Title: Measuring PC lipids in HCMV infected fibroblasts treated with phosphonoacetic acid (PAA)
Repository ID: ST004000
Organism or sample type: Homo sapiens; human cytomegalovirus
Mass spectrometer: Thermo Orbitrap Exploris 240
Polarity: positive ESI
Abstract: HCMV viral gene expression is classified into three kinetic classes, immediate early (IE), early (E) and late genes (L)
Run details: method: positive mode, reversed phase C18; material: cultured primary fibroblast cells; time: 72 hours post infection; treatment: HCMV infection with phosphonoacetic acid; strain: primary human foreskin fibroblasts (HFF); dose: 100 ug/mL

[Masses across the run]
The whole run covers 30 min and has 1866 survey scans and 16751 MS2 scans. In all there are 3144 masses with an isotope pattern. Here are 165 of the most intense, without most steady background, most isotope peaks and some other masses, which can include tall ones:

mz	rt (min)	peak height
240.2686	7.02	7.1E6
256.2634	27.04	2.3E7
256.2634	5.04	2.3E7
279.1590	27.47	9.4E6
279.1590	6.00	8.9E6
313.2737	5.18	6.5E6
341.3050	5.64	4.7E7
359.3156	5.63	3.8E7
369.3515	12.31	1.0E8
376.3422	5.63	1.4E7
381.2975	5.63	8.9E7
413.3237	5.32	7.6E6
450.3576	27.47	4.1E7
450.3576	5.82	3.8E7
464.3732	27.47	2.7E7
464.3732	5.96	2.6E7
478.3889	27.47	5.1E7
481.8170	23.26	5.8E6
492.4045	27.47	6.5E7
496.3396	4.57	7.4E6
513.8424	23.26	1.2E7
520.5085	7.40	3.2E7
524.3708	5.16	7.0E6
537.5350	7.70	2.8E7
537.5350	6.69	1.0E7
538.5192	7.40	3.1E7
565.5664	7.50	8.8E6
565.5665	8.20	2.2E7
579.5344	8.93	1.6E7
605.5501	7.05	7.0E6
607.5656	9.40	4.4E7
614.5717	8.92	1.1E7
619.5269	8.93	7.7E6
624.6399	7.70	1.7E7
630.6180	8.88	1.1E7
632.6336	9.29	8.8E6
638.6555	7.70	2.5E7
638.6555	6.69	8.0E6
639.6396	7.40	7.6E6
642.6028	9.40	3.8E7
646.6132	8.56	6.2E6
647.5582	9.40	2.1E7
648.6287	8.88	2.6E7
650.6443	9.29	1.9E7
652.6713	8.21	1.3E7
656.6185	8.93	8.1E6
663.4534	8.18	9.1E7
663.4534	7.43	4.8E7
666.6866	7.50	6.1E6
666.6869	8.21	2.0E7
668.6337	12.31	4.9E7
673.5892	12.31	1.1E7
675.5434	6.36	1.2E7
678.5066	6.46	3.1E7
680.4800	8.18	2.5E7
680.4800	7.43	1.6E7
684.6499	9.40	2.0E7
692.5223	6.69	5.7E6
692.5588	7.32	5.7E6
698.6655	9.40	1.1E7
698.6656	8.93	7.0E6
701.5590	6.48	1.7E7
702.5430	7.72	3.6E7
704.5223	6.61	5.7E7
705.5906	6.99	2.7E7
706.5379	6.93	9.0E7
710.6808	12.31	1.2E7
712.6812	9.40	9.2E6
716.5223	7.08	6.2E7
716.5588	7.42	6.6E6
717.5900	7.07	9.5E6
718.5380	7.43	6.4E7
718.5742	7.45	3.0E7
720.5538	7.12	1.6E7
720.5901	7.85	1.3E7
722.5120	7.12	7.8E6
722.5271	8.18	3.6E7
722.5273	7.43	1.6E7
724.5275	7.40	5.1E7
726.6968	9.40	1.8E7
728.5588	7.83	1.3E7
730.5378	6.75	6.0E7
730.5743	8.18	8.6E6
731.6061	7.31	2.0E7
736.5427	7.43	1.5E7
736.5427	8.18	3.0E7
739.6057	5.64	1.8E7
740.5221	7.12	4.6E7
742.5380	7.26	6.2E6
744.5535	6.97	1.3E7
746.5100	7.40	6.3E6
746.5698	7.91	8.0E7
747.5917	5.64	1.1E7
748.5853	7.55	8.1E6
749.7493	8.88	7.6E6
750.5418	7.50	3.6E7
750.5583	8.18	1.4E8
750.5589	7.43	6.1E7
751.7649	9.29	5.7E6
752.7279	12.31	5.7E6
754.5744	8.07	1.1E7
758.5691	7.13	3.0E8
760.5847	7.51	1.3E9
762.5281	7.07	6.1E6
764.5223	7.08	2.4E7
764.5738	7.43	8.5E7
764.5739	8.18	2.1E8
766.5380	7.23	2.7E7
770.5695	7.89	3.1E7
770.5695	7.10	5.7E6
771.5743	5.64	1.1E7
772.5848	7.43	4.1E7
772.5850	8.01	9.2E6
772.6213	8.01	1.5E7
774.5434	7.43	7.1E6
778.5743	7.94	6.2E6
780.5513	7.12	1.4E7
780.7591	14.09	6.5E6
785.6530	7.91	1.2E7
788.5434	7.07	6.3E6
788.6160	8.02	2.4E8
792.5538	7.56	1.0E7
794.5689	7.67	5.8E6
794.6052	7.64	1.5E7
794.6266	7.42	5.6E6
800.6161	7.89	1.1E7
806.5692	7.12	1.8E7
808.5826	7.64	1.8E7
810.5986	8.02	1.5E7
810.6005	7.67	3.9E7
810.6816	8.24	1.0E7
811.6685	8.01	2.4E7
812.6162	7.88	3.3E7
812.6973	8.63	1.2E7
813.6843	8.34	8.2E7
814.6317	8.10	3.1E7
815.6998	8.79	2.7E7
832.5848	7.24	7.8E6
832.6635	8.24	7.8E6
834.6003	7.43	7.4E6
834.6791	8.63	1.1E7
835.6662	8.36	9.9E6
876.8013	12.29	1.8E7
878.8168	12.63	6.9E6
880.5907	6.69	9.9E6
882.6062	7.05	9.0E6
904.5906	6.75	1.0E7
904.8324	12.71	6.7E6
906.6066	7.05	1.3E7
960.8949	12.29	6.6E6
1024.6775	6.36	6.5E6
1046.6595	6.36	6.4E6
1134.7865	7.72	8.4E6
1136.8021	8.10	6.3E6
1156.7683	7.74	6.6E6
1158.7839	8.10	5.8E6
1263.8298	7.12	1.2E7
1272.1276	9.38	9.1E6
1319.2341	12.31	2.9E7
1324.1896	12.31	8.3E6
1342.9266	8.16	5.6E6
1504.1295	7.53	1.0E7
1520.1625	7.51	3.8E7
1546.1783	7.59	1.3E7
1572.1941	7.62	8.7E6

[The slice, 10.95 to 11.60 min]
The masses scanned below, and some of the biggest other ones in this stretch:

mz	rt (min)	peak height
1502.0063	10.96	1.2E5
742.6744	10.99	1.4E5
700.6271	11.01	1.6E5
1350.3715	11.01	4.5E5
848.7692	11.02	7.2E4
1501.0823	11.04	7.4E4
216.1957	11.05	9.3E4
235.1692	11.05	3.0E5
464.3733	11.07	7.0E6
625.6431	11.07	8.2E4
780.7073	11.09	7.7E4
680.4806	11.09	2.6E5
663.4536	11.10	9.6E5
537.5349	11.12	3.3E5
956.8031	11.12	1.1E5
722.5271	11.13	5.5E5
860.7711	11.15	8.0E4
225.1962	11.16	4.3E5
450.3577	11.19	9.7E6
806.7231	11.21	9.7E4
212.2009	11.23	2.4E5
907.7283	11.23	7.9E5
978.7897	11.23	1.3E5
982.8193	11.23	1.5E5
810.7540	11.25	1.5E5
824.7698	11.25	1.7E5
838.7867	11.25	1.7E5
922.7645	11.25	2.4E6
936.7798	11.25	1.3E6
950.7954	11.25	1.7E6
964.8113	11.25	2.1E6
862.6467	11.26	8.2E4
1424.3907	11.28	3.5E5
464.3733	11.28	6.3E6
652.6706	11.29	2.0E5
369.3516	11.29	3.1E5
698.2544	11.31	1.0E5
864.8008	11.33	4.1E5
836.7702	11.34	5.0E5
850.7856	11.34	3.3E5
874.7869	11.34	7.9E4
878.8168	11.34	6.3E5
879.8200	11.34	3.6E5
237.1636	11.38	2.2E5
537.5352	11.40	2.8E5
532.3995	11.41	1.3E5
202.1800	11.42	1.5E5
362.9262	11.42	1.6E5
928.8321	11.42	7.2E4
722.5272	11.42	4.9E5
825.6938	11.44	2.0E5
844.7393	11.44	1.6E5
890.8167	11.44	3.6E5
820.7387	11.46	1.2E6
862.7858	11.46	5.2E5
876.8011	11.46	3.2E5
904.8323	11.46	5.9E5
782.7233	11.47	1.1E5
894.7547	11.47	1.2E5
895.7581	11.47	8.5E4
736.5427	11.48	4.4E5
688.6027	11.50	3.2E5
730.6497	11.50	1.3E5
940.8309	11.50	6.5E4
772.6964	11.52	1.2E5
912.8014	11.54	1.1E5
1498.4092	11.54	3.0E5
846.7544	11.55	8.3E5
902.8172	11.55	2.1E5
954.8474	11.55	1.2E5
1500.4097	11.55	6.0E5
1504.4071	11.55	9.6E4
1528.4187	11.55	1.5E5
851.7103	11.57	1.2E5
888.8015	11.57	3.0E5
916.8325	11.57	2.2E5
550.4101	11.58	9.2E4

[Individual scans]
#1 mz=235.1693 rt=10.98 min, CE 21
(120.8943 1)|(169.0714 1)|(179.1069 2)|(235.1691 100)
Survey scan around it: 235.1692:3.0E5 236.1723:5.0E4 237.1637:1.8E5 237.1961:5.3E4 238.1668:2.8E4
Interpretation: Composition C15H23O2+; not identified further.
Peaks:
179.1069 C11H15O2+
235.1691 C15H23O2+ precursor

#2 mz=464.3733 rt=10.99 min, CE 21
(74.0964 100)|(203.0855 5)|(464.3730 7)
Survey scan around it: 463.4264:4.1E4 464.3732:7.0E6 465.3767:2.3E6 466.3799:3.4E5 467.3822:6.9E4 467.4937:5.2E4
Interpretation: Ion formula probably C28H50NO4+.
Peaks:
74.0964 C4H12N+
464.3730 C28H50NO4+ precursor

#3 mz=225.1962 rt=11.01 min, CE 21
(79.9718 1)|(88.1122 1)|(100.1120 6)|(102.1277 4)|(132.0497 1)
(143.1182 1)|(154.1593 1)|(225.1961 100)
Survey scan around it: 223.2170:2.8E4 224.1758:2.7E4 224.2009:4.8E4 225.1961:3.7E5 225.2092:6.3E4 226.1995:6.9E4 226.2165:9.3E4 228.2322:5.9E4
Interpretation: C13H24N2O, seen as [M+H]+; assigned to Dicyclohexylurea, O=C(NC1CCCCC1)NC1CCCCC1.
Chance of each structure for C13H24N2O [M+H]+:
Dicyclohexylurea, O=C(NC1CCCCC1)NC1CCCCC1 (0.92)
not listed (0.08)
Peaks:
88.1122 C5H14N+
100.1120 C6H14N+ (*NC1CCCCC1)
102.1277 C6H16N+
143.1182 C7H15N2O+ (*NC(=O)NC1CCCCC1)
154.1593 C10H20N+
225.1961 C13H25N2O+ precursor

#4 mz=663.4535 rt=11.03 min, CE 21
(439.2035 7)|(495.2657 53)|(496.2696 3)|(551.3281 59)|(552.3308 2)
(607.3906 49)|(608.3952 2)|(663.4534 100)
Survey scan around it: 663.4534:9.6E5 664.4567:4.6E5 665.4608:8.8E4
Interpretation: Likely Tris(2,4-di-tert-butylphenyl)phosphate, CC(C)(C)c1ccc(OP(=O)(Oc2ccc(C(C)(C)C)cc2C(C)(C)C)Oc2ccc(C(C)(C)C)cc2C(C)(C)C)c(C(C)(C)C)c1 (C42H63O4P, [M+H]+).
Chance of each structure for C42H63O4P [M+H]+:
Tris(2,4-di-tert-butylphenyl)phosphate, CC(C)(C)c1ccc(OP(=O)(Oc2ccc(C(C)(C)C)cc2C(C)(C)C)Oc2ccc(C(C)(C)C)cc2C(C)(C)C)c(C(C)(C)C)c1 (0.82)
not listed (0.18)
Peaks:
439.2035 C26H32O4P+
495.2657 C30H40O4P+
551.3281 C34H48O4P+
607.3906 C38H56O4P+
663.4534 C42H64O4P+ precursor

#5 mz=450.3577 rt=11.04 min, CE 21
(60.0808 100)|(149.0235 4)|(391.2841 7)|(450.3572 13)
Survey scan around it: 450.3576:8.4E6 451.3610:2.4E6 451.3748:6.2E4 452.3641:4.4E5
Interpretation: Composition C27H48NO4+; not identified further.
Peaks:
60.0808 C3H10N+
149.0235 C8H5O3+
391.2841 C24H39O4+
450.3572 C27H48NO4+ precursor

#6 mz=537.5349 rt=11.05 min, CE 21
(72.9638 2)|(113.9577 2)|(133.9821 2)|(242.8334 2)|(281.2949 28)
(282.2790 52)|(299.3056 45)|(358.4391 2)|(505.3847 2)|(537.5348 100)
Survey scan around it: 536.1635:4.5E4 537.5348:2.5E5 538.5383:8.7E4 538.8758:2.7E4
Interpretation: [M+H]+ of C34H68N2O2; probably N-[2-(hexadecanoylamino)ethyl]hexadecanamide, CCCCCCCCCCCCCCCC(=O)NCCNC(=O)CCCCCCCCCCCCCCC or a near isomer.
Peaks:
281.2949 C18H37N2+
282.2790 C18H36NO+
299.3056 C18H39N2O+
537.5348 C34H69N2O2+ precursor

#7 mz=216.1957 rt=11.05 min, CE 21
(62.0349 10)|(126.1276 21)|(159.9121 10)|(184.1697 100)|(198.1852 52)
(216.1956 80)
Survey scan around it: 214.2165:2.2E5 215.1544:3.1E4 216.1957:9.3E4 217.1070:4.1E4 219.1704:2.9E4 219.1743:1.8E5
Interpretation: Likely formula C12H25NO2 ([M+H]+, ion C12H26NO2+).
Peaks:
126.1276 C8H16N+
184.1697 C11H22NO+
198.1852 C12H24NO+
216.1956 C12H26NO2+ precursor

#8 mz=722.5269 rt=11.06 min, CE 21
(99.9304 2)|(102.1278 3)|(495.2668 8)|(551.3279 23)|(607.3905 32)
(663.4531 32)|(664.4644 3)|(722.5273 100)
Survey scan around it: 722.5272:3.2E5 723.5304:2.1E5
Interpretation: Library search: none. Tentative formulas, best first: C45H73NO4P+, score 0.31. Neutral losses: C3H9N to 663.4531.

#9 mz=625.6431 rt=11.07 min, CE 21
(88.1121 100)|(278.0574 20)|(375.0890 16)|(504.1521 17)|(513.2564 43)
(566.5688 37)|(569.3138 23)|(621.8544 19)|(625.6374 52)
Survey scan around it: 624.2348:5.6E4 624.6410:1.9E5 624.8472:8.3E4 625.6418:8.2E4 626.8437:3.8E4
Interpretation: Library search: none. Formula: undetermined. Neutral losses: C3H9N to 566.5688.

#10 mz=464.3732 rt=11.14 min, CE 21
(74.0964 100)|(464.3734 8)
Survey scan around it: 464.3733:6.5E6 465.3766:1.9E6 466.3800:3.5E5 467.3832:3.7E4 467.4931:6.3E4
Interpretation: Ion formula probably C28H50NO4+.
Peaks:
74.0964 C4H12N+
464.3734 C28H50NO4+ precursor

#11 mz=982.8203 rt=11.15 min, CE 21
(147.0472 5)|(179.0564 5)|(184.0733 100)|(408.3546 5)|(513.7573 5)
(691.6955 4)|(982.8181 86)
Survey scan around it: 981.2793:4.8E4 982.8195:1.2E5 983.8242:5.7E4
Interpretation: Ion formula probably C58H113NO8P+.
Peaks:
184.0733 C5H15NO4P+
691.6955 C46H91O3+
982.8181 C58H113NO8P+ precursor

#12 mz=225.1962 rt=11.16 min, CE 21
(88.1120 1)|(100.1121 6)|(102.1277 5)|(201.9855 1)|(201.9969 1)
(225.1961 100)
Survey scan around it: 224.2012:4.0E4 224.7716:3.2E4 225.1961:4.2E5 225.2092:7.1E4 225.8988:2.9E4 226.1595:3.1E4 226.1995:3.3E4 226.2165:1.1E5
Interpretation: C13H24N2O, seen as [M+H]+; assigned to Dicyclohexylurea, O=C(NC1CCCCC1)NC1CCCCC1.
Chance of each structure for C13H24N2O [M+H]+:
Dicyclohexylurea, O=C(NC1CCCCC1)NC1CCCCC1 (0.92)
not listed (0.08)
Peaks:
88.1120 C5H14N+
100.1121 C6H14N+ (*NC1CCCCC1)
102.1277 C6H16N+
225.1961 C13H25N2O+ precursor

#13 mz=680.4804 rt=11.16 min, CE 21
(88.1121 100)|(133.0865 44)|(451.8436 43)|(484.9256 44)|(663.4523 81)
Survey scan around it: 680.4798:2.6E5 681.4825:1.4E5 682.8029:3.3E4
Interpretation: Composition C42H67NO4P+; not identified further. Another ion of the same compound would help confirm this.
Peaks:
663.4523 C42H64O4P+

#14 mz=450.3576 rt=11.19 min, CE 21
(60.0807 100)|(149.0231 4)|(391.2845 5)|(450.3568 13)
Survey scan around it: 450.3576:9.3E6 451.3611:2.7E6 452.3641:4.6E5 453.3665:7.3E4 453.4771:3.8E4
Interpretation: Composition C27H48NO4+; not identified further.
Peaks:
60.0807 C3H10N+
149.0231 C8H5O3+
391.2845 C24H39O4+
450.3568 C27H48NO4+ precursor

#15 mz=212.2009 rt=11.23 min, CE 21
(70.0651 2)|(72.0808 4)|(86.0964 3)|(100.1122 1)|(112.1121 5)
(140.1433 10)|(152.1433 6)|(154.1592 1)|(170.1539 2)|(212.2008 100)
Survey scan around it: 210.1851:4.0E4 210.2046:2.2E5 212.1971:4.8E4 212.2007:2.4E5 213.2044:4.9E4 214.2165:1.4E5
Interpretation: Composition C13H26NO+; not identified further.
Peaks:
70.0651 C4H8N+
72.0808 C4H10N+
86.0964 C5H12N+
100.1122 C6H14N+
112.1121 C7H14N+
140.1433 C9H18N+
152.1433 C10H18N+
154.1592 C10H20N+
170.1539 C10H20NO+
212.2008 C13H26NO+ precursor

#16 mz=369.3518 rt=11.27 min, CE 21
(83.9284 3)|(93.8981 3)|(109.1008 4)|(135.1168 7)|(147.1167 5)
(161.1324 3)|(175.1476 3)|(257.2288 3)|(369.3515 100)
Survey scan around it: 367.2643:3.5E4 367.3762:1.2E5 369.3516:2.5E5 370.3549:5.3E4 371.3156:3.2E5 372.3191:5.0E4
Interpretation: [M+H-H2O]+ of C27H46O; a weak lead is Cholesterol, CC(C)CCCC(C)C1CCC2C3CC=C4CC(O)CCC4(C)C3CCC12C or something close to it. Class: Steroids and steroid derivatives.
Chance of each structure:
Cholesterol, CC(C)CCCC(C)C1CCC2C3CC=C4CC(O)CCC4(C)C3CCC12C as [M+H-H2O]+ (0.06)
5-beta-cholestan-3-beta,6-beta-diol, CC(C)CCCC(C)C1CCC2C3CC(O)C4CC(O)CCC4(C)C3CCC12C as [M+H-2H2O]+ (0.05)
CC(C)CCCC(C)C1C(O)CC2C3CC=C4CCCCC4(C)C3CCC21C as [M+H-H2O]+ (0.04)
CCCCCCC(C)C1CCC2C3CC=C4CC(O)CCC4(C)C3CCC12C as [M+H-H2O]+ (0.03)
not listed (0.82)
Peaks:
109.1008 C8H13+
135.1168 C10H15+
147.1167 C11H15+
161.1324 C12H17+
175.1476 C13H19+
369.3515 C27H45+ precursor

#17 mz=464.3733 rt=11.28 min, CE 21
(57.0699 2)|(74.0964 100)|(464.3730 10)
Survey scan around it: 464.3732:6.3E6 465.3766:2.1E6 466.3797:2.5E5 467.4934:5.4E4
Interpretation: Ion formula probably C28H50NO4+.
Peaks:
74.0964 C4H12N+
464.3730 C28H50NO4+ precursor

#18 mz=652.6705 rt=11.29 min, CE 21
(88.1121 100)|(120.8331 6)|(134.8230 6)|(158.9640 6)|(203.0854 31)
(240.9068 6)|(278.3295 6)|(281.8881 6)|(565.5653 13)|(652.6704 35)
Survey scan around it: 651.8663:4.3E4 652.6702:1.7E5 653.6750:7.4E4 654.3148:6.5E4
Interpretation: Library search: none. Tentative formulas, best first: C41H86N3O2+, score 0.31.

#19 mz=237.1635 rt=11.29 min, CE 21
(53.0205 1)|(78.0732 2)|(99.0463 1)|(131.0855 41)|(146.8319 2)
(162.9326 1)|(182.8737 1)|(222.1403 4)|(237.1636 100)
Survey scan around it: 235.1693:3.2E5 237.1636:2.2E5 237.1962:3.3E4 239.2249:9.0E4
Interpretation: Composition C18H21+; not identified further.
Peaks:
131.0855 C10H11+
222.1403 C17H18+•
237.1636 C18H21+ precursor

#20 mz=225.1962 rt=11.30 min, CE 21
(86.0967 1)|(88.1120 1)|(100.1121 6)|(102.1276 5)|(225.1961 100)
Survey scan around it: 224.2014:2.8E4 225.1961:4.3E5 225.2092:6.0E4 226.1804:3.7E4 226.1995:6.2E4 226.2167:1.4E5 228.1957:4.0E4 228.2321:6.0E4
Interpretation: C13H24N2O, seen as [M+H]+; assigned to Dicyclohexylurea, O=C(NC1CCCCC1)NC1CCCCC1.
Chance of each structure for C13H24N2O [M+H]+:
Dicyclohexylurea, O=C(NC1CCCCC1)NC1CCCCC1 (0.92)
not listed (0.08)
Peaks:
86.0967 C5H12N+
88.1120 C5H14N+
100.1121 C6H14N+ (*NC1CCCCC1)
102.1276 C6H16N+
225.1961 C13H25N2O+ precursor

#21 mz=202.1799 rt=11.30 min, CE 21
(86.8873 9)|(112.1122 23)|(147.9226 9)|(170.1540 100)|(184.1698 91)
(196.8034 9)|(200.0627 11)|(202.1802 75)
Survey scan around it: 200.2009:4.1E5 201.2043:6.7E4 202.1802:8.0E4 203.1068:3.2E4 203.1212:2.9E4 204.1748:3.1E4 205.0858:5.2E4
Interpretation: Composition C11H24NO2+; not identified further.
Peaks:
112.1122 C7H14N+
170.1540 C10H20NO+
184.1698 C11H22NO+
202.1802 C11H24NO2+ precursor

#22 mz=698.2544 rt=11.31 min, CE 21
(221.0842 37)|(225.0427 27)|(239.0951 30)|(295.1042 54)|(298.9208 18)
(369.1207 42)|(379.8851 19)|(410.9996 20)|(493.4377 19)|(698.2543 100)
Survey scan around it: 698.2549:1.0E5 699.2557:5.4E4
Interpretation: Reads as siloxane background ion. A better scan would help confirm this.

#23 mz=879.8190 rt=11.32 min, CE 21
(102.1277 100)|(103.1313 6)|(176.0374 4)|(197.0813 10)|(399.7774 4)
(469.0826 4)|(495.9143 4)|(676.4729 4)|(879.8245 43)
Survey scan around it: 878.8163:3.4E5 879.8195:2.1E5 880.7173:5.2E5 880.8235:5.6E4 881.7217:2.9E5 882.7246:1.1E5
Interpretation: Ion formula probably C55H108NO6+. The selected precursor is its M+1 isotope peak.

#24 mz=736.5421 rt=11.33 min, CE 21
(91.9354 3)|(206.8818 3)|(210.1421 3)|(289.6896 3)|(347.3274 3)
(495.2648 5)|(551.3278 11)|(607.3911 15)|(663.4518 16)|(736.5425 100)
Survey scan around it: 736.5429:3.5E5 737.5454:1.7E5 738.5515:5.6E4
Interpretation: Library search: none. Tentative formulas, best first: C48H70N3O3+, score 0.10.

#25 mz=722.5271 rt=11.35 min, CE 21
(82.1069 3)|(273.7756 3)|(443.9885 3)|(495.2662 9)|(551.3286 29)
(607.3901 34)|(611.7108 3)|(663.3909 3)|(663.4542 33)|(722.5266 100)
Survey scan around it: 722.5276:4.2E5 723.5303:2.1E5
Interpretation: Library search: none. Tentative formulas, best first: C45H73NO4P+, score 0.47. Neutral losses: C3H9N to 663.4542.

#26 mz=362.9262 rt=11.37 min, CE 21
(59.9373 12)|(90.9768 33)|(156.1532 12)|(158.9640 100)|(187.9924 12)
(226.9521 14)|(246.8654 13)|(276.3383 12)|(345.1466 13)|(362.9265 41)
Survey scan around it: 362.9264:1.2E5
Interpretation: Reads as salt cluster ion.

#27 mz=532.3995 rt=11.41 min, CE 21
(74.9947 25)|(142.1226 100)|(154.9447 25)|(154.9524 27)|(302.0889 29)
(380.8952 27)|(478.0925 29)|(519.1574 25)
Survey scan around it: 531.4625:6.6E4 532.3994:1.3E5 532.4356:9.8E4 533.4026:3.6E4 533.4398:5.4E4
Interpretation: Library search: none. Tentative formulas, best first: C32H54NO5+, score 0.43.

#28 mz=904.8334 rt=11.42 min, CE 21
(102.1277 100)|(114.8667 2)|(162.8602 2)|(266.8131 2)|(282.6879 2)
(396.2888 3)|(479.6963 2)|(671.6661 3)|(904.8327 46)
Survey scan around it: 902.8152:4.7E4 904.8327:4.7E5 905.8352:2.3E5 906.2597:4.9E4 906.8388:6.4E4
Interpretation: Ion formula probably C57H110NO6+.

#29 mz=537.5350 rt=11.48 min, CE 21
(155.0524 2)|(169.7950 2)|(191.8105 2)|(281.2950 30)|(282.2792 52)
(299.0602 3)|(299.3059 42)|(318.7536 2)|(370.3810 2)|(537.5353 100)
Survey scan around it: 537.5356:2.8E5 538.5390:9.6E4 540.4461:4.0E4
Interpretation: [M+H]+ of C34H68N2O2; probably N-[2-(hexadecanoylamino)ethyl]hexadecanamide, CCCCCCCCCCCCCCCC(=O)NCCNC(=O)CCCCCCCCCCCCCCC or a near isomer. Class: Fatty Acyls.
Peaks:
281.2950 C18H37N2+
282.2792 C18H36NO+
299.3059 C18H39N2O+
537.5353 C34H69N2O2+ precursor

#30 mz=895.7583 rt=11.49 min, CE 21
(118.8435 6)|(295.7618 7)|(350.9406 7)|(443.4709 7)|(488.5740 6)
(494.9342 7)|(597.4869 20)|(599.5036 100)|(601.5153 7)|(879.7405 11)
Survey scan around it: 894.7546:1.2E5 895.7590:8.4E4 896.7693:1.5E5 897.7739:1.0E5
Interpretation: Ion formula probably C57H100NO6+.

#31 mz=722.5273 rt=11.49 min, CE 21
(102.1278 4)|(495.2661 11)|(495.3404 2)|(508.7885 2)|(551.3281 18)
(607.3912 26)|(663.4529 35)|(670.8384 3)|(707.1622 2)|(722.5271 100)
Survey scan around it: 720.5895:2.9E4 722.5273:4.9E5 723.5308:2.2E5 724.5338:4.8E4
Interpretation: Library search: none. Formula: undetermined. Neutral losses: C3H9N to 663.4529.

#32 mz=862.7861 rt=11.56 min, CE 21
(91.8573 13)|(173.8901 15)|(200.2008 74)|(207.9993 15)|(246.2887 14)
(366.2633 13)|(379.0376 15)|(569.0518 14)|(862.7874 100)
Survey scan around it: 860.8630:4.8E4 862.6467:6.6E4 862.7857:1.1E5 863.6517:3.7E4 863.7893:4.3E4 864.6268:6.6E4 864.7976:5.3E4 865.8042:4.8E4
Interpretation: Ion formula probably C54H104NO6+. A better scan would help confirm this.
Peaks:
200.2008 C12H26NO+
366.2633 C21H36NO4+
862.7874 C54H104NO6+ precursor

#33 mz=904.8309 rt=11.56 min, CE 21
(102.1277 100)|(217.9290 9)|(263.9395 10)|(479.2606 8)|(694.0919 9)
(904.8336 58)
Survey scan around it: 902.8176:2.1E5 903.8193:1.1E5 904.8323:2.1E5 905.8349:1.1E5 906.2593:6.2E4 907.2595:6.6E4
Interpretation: Composition C57H110NO6+; not identified further. A better scan would help confirm this.

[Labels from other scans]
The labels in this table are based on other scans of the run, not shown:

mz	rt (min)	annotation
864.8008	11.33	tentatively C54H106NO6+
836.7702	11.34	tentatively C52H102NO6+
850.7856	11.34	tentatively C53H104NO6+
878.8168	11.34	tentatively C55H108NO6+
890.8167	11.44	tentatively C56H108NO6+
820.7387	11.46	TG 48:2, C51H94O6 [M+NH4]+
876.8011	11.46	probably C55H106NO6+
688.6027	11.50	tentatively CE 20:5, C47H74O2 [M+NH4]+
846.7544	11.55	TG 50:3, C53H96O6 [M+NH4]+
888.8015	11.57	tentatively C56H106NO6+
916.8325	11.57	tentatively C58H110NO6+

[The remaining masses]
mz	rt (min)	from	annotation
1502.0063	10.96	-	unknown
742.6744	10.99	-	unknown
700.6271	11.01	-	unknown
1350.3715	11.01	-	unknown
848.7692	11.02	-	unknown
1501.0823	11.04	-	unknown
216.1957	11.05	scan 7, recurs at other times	probably C12H25NO2 [M+H]+ (perhaps background, or a peak's tail)
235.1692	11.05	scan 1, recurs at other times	C15H23O2+ (perhaps background, or a peak's tail)
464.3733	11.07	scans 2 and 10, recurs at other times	tentatively C28H50NO4+ (perhaps background, or a peak's tail)
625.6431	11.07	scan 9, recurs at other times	unknown (perhaps background, or a peak's tail)
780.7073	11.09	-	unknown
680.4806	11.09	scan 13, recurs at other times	probably C42H67NO4P+ (perhaps background, or a peak's tail)
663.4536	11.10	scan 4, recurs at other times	likely Tris(2,4-di-tert-butylphenyl)phosphate, C42H63O4P [M+H]+, usually a lab contaminant (perhaps background, or a peak's tail)
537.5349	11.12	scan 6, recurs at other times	likely N-[2-(hexadecanoylamino)ethyl]hexadecanamide or an isomer, C34H68N2O2 [M+H]+, usually a lab contaminant (perhaps background, or a peak's tail)
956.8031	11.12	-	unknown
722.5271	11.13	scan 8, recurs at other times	unknown (perhaps background, or a peak's tail)
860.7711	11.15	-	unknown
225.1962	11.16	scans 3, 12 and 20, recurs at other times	Dicyclohexylurea, C13H24N2O [M+H]+, usually a lab contaminant (perhaps background, or a peak's tail)
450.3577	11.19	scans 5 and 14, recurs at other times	C27H48NO4+ (perhaps background, or a peak's tail)
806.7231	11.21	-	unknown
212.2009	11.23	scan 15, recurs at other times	C13H26NO+ (perhaps background, or a peak's tail)
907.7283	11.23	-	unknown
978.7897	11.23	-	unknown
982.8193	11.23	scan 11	tentatively C58H113NO8P+
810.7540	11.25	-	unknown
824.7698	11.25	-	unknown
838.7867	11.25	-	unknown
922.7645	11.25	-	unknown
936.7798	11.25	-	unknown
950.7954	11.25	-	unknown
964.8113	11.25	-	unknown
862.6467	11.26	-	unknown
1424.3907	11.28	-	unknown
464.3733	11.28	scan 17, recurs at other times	tentatively C28H50NO4+ (perhaps background, or a peak's tail)
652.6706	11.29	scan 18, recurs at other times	unknown (perhaps background, or a peak's tail)
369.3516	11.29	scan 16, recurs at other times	tentatively Cholesterol or an isomer, C27H46O [M+H-H2O]+ (perhaps background, or a peak's tail)
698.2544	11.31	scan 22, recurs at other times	probably a siloxane background ion (perhaps background, or a peak's tail)
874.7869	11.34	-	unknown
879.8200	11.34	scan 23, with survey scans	probably an isotope peak of 878.8168
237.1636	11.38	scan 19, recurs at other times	C18H21+ (perhaps background, or a peak's tail)
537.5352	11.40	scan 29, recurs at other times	likely N-[2-(hexadecanoylamino)ethyl]hexadecanamide or an isomer, C34H68N2O2 [M+H]+, usually a lab contaminant (perhaps background, or a peak's tail)
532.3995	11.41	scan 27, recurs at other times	unknown (perhaps background, or a peak's tail)
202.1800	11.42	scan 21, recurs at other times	C11H24NO2+ (perhaps background, or a peak's tail)
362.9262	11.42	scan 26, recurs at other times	probably a salt cluster ion (perhaps background, or a peak's tail)
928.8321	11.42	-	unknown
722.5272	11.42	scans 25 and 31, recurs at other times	unknown (perhaps background, or a peak's tail)
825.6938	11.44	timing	probably [M+Na]+ of the molecule that gives 820.7387 (TG 48:2)
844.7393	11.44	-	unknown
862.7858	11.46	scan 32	tentatively C54H104NO6+
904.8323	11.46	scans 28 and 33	tentatively C57H110NO6+
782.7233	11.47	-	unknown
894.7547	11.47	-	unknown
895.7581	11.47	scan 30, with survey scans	probably an isotope peak of 894.7547
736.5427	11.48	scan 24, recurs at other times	unknown (perhaps background, or a peak's tail)
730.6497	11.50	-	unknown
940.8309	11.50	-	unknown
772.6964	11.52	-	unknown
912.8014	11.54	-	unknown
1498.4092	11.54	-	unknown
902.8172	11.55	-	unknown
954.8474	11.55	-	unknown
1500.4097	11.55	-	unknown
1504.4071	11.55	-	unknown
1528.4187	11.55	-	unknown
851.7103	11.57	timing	probably [M+Na]+ of the molecule that gives 846.7544 (TG 50:3)
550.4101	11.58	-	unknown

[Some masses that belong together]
- At 11.46 min, 2 masses probably come from one molecule, TG 48:2 (C51H94O6): 820.7387 [M+NH4]+ and 825.6938 [M+Na]+.
- At 11.55 min, 2 masses probably come from one molecule, TG 50:3 (C53H96O6): 846.7544 [M+NH4]+ and 851.7103 [M+Na]+.